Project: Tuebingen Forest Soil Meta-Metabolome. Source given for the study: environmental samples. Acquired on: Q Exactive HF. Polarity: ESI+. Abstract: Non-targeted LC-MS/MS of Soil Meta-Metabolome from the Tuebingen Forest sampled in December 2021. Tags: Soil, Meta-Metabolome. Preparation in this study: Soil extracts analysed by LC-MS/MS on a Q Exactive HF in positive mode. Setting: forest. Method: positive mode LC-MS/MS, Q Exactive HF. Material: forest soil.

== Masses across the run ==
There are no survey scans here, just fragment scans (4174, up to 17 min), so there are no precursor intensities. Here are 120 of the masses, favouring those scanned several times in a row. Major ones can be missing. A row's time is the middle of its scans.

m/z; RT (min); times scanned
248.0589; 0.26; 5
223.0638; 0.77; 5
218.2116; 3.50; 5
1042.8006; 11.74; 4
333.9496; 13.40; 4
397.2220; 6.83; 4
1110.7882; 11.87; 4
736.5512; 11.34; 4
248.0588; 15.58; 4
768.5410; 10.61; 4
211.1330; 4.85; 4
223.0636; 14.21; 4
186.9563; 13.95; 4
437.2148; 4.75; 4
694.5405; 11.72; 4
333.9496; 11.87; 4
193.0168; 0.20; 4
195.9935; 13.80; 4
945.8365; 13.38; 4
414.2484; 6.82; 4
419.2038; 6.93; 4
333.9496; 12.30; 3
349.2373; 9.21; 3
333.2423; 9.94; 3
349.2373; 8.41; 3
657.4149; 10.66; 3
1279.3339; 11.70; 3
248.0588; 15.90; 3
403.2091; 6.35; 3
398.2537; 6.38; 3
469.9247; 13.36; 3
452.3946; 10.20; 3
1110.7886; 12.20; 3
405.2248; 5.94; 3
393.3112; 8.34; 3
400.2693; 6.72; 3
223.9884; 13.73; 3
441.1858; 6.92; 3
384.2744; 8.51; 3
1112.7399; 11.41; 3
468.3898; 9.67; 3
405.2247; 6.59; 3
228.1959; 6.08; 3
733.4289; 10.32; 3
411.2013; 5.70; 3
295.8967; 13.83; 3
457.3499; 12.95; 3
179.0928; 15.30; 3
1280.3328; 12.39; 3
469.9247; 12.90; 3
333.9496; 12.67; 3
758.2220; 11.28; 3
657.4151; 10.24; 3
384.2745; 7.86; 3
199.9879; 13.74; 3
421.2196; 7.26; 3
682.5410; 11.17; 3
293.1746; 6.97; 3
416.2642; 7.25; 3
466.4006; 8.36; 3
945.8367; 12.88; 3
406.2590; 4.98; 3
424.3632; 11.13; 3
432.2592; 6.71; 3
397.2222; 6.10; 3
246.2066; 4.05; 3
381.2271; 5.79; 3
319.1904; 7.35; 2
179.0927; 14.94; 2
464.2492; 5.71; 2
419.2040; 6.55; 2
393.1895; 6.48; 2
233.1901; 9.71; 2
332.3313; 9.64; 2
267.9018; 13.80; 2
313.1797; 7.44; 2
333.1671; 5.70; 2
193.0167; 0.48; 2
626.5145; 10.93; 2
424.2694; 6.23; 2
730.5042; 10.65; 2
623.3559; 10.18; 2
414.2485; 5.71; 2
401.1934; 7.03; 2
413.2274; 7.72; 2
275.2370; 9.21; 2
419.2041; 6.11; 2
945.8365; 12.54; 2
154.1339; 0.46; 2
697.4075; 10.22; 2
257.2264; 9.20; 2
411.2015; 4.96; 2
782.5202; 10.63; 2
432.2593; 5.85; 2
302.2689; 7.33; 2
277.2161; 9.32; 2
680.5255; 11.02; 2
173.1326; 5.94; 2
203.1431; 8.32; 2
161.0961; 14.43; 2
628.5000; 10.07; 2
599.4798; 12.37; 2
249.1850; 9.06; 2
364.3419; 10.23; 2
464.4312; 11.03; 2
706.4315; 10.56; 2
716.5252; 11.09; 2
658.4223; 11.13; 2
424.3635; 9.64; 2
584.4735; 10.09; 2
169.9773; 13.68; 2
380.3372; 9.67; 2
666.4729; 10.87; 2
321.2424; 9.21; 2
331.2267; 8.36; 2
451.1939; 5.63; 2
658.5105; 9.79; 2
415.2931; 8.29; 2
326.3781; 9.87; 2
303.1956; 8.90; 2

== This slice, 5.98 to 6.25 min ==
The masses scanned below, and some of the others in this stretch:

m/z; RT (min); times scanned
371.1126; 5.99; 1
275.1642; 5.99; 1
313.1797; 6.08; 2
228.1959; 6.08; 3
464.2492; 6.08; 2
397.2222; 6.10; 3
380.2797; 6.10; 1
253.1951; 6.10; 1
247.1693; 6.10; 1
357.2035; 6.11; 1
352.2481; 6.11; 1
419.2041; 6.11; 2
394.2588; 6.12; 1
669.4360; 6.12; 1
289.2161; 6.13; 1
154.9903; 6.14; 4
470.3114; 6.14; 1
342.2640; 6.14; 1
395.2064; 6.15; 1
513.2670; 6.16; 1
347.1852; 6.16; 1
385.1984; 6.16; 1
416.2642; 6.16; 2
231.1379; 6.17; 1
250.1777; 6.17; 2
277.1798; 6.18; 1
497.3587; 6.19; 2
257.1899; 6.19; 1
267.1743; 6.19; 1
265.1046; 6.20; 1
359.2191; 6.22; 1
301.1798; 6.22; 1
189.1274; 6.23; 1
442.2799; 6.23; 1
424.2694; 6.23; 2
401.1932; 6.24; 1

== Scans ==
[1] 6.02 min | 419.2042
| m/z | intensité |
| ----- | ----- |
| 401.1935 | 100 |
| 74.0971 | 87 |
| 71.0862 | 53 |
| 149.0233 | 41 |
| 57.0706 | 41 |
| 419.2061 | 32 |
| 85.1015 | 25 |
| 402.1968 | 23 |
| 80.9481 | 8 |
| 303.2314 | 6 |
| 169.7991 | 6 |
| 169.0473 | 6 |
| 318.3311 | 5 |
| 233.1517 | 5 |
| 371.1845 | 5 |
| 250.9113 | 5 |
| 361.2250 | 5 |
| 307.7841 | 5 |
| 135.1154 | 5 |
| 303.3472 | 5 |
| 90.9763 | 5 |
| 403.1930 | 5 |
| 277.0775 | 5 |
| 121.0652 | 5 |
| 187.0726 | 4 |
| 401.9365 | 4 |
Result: Best ion formula, uncertain: C21H32NaO7+. This scan alone may not settle the call.
Peak assignments: 57.0706 C4H9+; 71.0862 C5H11+; 85.1015 C6H13+; 121.0652 C8H9O+; 149.0233 C8H5O3+; 169.0473 C6H10NaO4+; 187.0726 C10H12NaO2+; 233.1517 C13H22NaO2+; 371.1845 C20H28NaO5+ (loss of CH4O2); 401.1935 C21H30NaO6+ (loss of H2O); 419.2061 C21H32NaO7+ precursor

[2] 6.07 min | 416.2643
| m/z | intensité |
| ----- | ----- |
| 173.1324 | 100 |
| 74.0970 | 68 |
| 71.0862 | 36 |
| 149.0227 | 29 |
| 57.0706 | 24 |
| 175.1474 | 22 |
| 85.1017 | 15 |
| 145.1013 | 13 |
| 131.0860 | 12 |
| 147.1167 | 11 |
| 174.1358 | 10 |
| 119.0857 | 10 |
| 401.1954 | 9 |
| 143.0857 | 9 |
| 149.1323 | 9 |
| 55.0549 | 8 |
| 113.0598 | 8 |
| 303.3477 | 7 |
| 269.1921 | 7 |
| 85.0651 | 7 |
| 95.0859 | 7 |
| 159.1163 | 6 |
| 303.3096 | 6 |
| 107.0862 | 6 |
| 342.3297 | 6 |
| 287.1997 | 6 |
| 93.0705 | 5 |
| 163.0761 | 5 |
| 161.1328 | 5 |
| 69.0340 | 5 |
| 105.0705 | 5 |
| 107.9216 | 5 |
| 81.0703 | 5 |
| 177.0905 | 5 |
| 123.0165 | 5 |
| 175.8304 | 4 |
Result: Best ion formula, uncertain: C21H38NO7+. This spectrum alone may not be enough to confirm it.
Peak assignments: 55.0549 C4H7+; 57.0706 C4H9+; 69.0340 C4H5O+; 71.0862 C5H11+; 81.0703 C6H9+; 85.0651 C5H9O+; 85.1017 C6H13+; 93.0705 C7H9+; 95.0859 C7H11+; 105.0705 C8H9+; 107.0862 C8H11+; 113.0598 C6H9O2+; 119.0857 C9H11+; 131.0860 C10H11+; 143.0857 C11H11+; 145.1013 C11H13+; 147.1167 C11H15+; 149.0227 C8H5O3+; 149.1323 C11H17+; 159.1163 C12H15+; 161.1328 C12H17+; 163.0761 C10H11O2+; 173.1324 C13H17+; 177.0905 C11H13O2+

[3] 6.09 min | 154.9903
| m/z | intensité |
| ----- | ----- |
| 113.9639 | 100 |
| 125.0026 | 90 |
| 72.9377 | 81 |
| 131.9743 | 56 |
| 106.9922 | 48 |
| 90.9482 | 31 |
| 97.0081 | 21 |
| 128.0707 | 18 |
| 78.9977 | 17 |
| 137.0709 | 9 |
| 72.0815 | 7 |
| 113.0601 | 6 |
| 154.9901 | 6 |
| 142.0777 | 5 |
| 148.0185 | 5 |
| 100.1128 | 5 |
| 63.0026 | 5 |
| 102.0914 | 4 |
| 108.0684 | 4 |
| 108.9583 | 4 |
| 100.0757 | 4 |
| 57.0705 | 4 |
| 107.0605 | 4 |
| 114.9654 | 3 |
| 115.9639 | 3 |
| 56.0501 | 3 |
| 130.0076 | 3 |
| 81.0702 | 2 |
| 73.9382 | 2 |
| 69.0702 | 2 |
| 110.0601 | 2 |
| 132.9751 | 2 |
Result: Probably not a sample metabolite as such: iron adduct ion, FeC4H7N2O+.

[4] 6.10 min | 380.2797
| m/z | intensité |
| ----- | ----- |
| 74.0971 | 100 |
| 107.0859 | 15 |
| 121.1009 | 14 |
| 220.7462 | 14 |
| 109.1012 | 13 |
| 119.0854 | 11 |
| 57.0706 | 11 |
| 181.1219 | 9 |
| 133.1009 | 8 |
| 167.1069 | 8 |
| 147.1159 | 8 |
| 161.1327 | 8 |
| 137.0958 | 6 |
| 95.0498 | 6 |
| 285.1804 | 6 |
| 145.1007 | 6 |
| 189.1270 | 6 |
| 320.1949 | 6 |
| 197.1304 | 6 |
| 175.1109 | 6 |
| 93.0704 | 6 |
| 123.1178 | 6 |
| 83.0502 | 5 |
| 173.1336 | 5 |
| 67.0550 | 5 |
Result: Ion formula C22H38NO4+; adduct and structure open.
Peak assignments: 57.0706 C4H9+; 67.0550 C5H7+; 74.0971 C4H12N+; 83.0502 C5H7O+; 93.0704 C7H9+; 95.0498 C6H7O+; 107.0859 C8H11+; 109.1012 C8H13+; 119.0854 C9H11+; 123.1178 C9H15+; 137.0958 C9H13O+; 145.1007 C11H13+; 161.1327 C12H17+; 167.1069 C10H15O2+; 173.1336 C13H17+; 181.1219 C11H17O2+; 189.1270 C13H17O+

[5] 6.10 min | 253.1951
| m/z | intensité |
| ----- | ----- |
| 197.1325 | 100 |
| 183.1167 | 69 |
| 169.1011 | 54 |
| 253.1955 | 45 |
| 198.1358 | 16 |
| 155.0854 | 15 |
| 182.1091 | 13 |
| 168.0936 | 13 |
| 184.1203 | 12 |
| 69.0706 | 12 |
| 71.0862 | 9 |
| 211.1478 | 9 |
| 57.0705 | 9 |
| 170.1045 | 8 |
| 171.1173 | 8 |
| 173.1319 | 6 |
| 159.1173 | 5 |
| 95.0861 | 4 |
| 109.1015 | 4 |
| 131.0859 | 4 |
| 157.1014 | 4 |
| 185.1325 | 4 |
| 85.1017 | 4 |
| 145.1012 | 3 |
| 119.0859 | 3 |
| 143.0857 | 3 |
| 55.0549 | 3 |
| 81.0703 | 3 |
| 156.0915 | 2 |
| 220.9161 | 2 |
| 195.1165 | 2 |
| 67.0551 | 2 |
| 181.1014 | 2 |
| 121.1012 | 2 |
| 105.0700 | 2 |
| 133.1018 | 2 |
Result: Ion formula C19H25+; adduct and structure open.
Peak assignments: 57.0705 C4H9+; 69.0706 C5H9+; 71.0862 C5H11+; 95.0861 C7H11+; 155.0854 C12H11+ (loss of C7H14); 159.1173 C12H15+ (loss of C7H10); 168.0936 C13H12+•; 169.1011 C13H13+ (loss of C6H12); 171.1173 C13H15+ (loss of C6H10); 173.1319 C13H17+ (loss of C6H8); 182.1091 C14H14+•; 183.1167 C14H15+ (loss of C5H10); 197.1325 C15H17+ (loss of C4H8); 211.1478 C16H19+ (loss of C3H6); 253.1955 C19H25+ precursor

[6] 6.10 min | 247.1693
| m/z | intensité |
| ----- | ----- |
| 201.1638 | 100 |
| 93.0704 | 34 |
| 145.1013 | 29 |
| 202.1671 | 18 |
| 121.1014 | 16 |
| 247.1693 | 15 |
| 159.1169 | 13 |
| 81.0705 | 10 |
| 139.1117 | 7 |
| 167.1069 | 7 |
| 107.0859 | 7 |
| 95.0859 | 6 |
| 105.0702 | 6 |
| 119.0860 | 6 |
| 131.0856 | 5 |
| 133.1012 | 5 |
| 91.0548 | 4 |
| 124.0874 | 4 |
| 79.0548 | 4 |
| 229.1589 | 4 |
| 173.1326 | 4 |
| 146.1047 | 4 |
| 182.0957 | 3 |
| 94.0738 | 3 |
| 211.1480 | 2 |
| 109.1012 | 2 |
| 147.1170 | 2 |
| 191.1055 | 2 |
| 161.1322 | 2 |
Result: Likely formula C16H22O2 ([M+H]+, ion C16H23O2+).
Peak assignments: 81.0705 C6H9+; 91.0548 C7H7+; 93.0704 C7H9+; 95.0859 C7H11+; 105.0702 C8H9+; 107.0859 C8H11+; 119.0860 C9H11+; 131.0856 C10H11+; 139.1117 C9H15O+; 145.1013 C11H13+; 159.1169 C12H15+ (loss of C4H8O2); 167.1069 C10H15O2+ (loss of C6H8); 201.1638 C15H21+ (loss of CH2O2); 247.1693 C16H23O2+ precursor

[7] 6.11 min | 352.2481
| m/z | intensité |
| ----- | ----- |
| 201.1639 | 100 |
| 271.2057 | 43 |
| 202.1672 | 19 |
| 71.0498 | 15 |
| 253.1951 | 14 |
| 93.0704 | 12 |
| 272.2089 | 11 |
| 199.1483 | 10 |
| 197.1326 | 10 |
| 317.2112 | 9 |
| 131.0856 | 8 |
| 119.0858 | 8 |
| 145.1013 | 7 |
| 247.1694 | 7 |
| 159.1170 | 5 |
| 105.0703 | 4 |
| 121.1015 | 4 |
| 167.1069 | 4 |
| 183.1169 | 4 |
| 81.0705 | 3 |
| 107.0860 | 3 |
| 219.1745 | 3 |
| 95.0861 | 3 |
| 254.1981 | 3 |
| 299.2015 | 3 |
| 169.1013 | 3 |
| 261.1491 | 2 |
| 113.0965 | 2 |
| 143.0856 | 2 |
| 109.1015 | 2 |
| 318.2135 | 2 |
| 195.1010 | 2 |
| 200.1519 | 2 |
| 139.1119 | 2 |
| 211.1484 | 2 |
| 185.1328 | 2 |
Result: Likely formula C20H30O4 ([M+NH4]+, ion C20H34NO4+).
Peak assignments: 71.0498 C4H7O+; 93.0704 C7H9+; 105.0703 C8H9+; 119.0858 C9H11+; 131.0856 C10H11+; 145.1013 C11H13+; 159.1170 C12H15+; 201.1639 C15H21+; 247.1694 C16H23O2+; 253.1951 C19H25+; 271.2057 C19H27O+; 317.2112 C20H29O3+ (loss of H2O + NH3)

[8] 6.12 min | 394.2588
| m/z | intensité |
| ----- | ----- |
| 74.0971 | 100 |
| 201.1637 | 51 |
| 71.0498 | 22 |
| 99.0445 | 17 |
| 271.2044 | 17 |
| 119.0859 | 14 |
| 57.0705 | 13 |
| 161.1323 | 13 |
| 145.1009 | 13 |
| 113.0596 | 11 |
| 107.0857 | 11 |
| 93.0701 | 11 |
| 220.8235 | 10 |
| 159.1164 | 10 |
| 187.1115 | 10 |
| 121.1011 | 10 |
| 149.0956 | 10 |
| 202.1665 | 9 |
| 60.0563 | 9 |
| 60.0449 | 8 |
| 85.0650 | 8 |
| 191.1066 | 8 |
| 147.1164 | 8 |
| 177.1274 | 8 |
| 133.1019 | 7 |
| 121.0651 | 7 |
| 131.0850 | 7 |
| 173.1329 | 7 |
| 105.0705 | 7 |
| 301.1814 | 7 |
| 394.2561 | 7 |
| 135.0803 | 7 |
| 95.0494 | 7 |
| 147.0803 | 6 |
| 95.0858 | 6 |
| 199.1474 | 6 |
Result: Ion formula C22H36NO5+; adduct and structure open.
Peak assignments: 57.0705 C4H9+; 60.0449 C2H6NO+; 71.0498 C4H7O+; 74.0971 C4H12N+; 85.0650 C5H9O+; 93.0701 C7H9+; 95.0494 C6H7O+; 95.0858 C7H11+; 99.0445 C5H7O2+; 105.0705 C8H9+; 107.0857 C8H11+; 113.0596 C6H9O2+; 119.0859 C9H11+; 121.0651 C8H9O+; 131.0850 C10H11+; 135.0803 C9H11O+; 145.1009 C11H13+; 147.0803 C10H11O+; 147.1164 C11H15+; 149.0956 C10H13O+; 159.1164 C12H15+; 161.1323 C12H17+; 173.1329 C13H17+; 177.1274 C12H17O+; 187.1115 C13H15O+; 191.1066 C12H15O2+; 201.1637 C15H21+; 301.1814 C19H25O3+; 394.2561 C22H36NO5+ precursor

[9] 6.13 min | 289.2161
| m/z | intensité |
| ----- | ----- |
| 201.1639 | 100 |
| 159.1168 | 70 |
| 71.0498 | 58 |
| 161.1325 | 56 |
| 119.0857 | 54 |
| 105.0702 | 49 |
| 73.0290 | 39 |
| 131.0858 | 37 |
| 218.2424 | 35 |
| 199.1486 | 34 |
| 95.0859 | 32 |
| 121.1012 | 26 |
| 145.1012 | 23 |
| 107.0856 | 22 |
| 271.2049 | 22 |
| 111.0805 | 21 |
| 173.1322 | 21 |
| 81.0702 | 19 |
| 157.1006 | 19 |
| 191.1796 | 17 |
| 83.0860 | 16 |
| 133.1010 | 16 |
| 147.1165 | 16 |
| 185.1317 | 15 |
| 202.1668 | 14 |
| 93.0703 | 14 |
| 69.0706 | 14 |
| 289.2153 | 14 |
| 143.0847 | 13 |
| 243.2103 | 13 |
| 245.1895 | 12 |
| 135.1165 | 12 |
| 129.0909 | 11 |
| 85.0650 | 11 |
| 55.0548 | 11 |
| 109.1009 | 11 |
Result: Ion formula C19H29O2+; adduct and structure open.
Peak assignments: 55.0548 C4H7+; 69.0706 C5H9+; 71.0498 C4H7O+; 73.0290 C3H5O2+; 81.0702 C6H9+; 83.0860 C6H11+; 85.0650 C5H9O+; 93.0703 C7H9+; 95.0859 C7H11+; 105.0702 C8H9+; 107.0856 C8H11+; 109.1009 C8H13+; 111.0805 C7H11O+; 119.0857 C9H11+; 129.0909 C7H13O2+; 131.0858 C10H11+; 135.1165 C10H15+; 145.1012 C11H13+; 147.1165 C11H15+; 157.1006 C12H13+; 159.1168 C12H15+; 161.1325 C12H17+; 173.1322 C13H17+; 191.1796 C14H23+ (loss of C5H6O2); 199.1486 C15H19+ (loss of C4H10O2); 201.1639 C15H21+ (loss of C4H8O2); 243.2103 C18H27+ (loss of CH2O2); 289.2153 C19H29O2+ precursor

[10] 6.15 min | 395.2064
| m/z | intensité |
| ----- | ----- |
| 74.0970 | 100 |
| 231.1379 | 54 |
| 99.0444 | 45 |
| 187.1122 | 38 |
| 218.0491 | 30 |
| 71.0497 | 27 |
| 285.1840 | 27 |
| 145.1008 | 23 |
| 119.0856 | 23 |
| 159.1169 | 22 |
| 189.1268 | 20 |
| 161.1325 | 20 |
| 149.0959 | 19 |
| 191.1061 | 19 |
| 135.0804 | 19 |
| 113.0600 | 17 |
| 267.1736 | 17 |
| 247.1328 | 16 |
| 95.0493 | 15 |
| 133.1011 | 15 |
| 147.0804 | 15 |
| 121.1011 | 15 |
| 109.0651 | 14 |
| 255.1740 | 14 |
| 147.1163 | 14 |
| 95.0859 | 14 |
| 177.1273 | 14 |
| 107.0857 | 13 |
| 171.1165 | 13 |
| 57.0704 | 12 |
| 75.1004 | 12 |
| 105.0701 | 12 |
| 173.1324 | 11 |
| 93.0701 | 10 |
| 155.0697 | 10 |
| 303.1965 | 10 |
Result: Best ion formula, uncertain: C21H31O7+.
Peak assignments: 57.0704 C4H9+; 71.0497 C4H7O+; 93.0701 C7H9+; 95.0493 C6H7O+; 95.0859 C7H11+; 99.0444 C5H7O2+; 105.0701 C8H9+; 107.0857 C8H11+; 109.0651 C7H9O+; 113.0600 C6H9O2+; 119.0856 C9H11+; 135.0804 C9H11O+; 145.1008 C11H13+; 147.0804 C10H11O+; 147.1163 C11H15+; 149.0959 C10H13O+; 155.0697 C8H11O3+; 159.1169 C12H15+; 161.1325 C12H17+; 171.1165 C13H15+; 173.1324 C13H17+; 177.1273 C12H17O+; 187.1122 C13H15O+; 189.1268 C13H17O+; 191.1061 C12H15O2+; 231.1379 C15H19O2+; 247.1328 C15H19O3+; 255.1740 C18H23O+; 303.1965 C19H27O3+ (loss of C2H4O4)

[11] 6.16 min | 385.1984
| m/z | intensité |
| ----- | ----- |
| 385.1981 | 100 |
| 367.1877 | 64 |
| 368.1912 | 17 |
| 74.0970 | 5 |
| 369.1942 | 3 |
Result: Likely formula C21H30O5 ([M+Na]+, ion C21H30NaO5+).
Peak assignments: 367.1877 C21H28NaO4+ (loss of H2O); 385.1981 C21H30NaO5+ precursor

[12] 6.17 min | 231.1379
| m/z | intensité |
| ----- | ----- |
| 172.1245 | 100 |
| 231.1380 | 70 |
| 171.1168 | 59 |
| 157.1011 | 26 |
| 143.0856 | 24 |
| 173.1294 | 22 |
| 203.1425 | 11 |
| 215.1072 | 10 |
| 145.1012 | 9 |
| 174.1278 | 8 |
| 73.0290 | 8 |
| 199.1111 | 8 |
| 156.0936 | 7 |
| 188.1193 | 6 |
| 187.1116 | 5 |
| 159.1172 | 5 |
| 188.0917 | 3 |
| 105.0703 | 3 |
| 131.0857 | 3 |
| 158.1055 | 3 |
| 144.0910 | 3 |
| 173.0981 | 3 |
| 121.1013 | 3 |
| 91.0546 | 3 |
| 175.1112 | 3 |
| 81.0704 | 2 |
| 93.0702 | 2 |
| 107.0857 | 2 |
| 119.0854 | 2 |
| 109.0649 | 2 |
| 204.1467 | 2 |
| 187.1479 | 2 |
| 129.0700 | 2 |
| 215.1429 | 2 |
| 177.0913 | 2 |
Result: Ion formula C15H19O2+; adduct and structure open.
Peak assignments: 73.0290 C3H5O2+; 143.0856 C11H11+ (loss of C4H8O2); 145.1012 C11H13+ (loss of C4H6O2); 157.1011 C12H13+ (loss of C3H6O2); 159.1172 C12H15+ (loss of C3H4O2); 171.1168 C13H15+ (loss of C2H4O2); 172.1245 C13H16+•; 187.1116 C13H15O+ (loss of C2H4O); 203.1425 C14H19O+ (loss of CO); 215.1072 C14H15O2+ (loss of CH4); 231.1380 C15H19O2+ precursor

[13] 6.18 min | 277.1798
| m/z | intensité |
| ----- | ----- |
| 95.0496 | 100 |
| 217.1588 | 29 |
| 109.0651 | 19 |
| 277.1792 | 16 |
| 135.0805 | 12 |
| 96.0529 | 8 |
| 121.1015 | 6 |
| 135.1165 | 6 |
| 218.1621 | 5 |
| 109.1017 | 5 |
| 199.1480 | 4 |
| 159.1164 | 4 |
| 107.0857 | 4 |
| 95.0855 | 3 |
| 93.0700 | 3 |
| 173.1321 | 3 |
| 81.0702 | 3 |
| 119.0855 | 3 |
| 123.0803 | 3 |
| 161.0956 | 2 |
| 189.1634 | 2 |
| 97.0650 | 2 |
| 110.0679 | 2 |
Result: Ion formula C17H25O3+; adduct and structure open.
Peak assignments: 95.0496 C6H7O+; 109.0651 C7H9O+; 109.1017 C8H13+; 135.0805 C9H11O+; 135.1165 C10H15+; 199.1480 C15H19+ (loss of C2H6O3); 217.1588 C15H21O+ (loss of C2H4O2); 277.1792 C17H25O3+ precursor

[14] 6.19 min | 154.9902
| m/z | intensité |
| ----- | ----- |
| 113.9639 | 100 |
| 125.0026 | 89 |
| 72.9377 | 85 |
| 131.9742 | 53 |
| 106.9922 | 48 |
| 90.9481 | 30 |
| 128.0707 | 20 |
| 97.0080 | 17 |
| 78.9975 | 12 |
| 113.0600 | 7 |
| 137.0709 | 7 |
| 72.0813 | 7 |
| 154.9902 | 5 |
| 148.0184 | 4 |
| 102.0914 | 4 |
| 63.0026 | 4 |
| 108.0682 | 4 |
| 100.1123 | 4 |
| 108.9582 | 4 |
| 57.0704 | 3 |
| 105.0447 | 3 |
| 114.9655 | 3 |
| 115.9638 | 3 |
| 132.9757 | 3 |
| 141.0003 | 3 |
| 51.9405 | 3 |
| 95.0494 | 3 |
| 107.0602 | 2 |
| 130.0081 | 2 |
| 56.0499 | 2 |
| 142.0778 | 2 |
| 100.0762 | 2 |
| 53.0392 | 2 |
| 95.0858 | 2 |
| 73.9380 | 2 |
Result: Probably not a sample metabolite as such: iron adduct ion, FeC4H7N2O+.

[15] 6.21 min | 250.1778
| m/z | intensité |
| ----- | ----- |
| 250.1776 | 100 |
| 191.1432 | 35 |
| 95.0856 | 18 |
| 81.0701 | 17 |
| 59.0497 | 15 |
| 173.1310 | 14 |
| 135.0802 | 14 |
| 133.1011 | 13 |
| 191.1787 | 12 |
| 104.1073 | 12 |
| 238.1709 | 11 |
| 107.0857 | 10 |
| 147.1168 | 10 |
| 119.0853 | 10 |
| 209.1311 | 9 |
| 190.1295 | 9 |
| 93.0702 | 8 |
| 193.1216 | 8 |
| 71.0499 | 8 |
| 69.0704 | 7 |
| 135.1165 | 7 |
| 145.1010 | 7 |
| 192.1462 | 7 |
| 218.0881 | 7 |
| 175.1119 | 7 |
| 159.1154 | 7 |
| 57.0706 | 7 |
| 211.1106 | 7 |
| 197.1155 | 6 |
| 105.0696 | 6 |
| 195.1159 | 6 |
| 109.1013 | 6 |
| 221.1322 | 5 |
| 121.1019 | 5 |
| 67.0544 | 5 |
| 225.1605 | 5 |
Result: Ion formula C13H25NNaO2+; adduct and structure open. This ion alone may not settle the call.
Peak assignments: 57.0706 C4H9+; 59.0497 C3H7O+; 67.0544 C5H7+; 69.0704 C5H9+; 71.0499 C4H7O+; 81.0701 C6H9+; 93.0702 C7H9+; 95.0856 C7H11+; 104.1073 C5H14NO+; 105.0696 C8H9+; 107.0857 C8H11+; 109.1013 C8H13+; 119.0853 C9H11+; 135.0802 C9H11O+; 135.1165 C10H15+; 145.1010 C11H13+; 147.1168 C11H15+; 191.1432 C13H19O+; 250.1776 C13H25NNaO2+ precursor

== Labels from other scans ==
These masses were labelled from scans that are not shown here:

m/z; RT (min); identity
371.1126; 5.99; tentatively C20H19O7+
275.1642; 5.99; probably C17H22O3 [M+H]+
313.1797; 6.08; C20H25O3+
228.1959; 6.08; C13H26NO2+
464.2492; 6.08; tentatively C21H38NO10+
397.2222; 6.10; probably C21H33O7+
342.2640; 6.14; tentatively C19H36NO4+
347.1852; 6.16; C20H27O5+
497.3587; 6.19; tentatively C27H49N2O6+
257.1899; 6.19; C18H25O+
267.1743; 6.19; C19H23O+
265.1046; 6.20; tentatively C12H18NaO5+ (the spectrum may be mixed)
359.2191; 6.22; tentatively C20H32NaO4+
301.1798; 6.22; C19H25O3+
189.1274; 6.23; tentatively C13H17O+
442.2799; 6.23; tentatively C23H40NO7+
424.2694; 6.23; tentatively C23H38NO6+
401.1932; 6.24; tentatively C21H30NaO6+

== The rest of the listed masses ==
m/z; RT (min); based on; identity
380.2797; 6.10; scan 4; C22H38NO4+
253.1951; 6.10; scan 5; C19H25+
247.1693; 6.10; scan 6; probably C16H22O2 [M+H]+
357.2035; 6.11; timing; probably [M+Na]+ of the molecule that gives 352.2481 (C20H30O4)
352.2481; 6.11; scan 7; probably C20H30O4 [M+NH4]+
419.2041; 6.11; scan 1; tentatively C21H32NaO7+
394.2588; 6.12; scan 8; C22H36NO5+
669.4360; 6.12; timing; probably [2M+H]+ of the molecule that gives 352.2481 (C20H30O4)
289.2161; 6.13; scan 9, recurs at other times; C19H29O2+ (perhaps background, or a peak's tail)
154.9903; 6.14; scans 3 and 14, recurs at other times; probably an iron adduct ion (perhaps background, or a peak's tail)
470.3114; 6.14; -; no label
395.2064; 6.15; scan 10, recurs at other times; tentatively C21H31O7+ (perhaps background, or a peak's tail)
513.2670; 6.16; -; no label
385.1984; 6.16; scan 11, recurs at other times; probably C21H30O5 [M+Na]+ (perhaps background, or a peak's tail)
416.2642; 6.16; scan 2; tentatively C21H38NO7+
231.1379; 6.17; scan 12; C15H19O2+
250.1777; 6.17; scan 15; probably C13H25NNaO2+
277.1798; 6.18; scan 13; C17H25O3+

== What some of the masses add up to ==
- At 6.11 min, 3 masses probably come from one molecule, C20H30O4: 352.2481 [M+NH4]+, 357.2035 [M+Na]+ and 669.4360 [2M+H]+.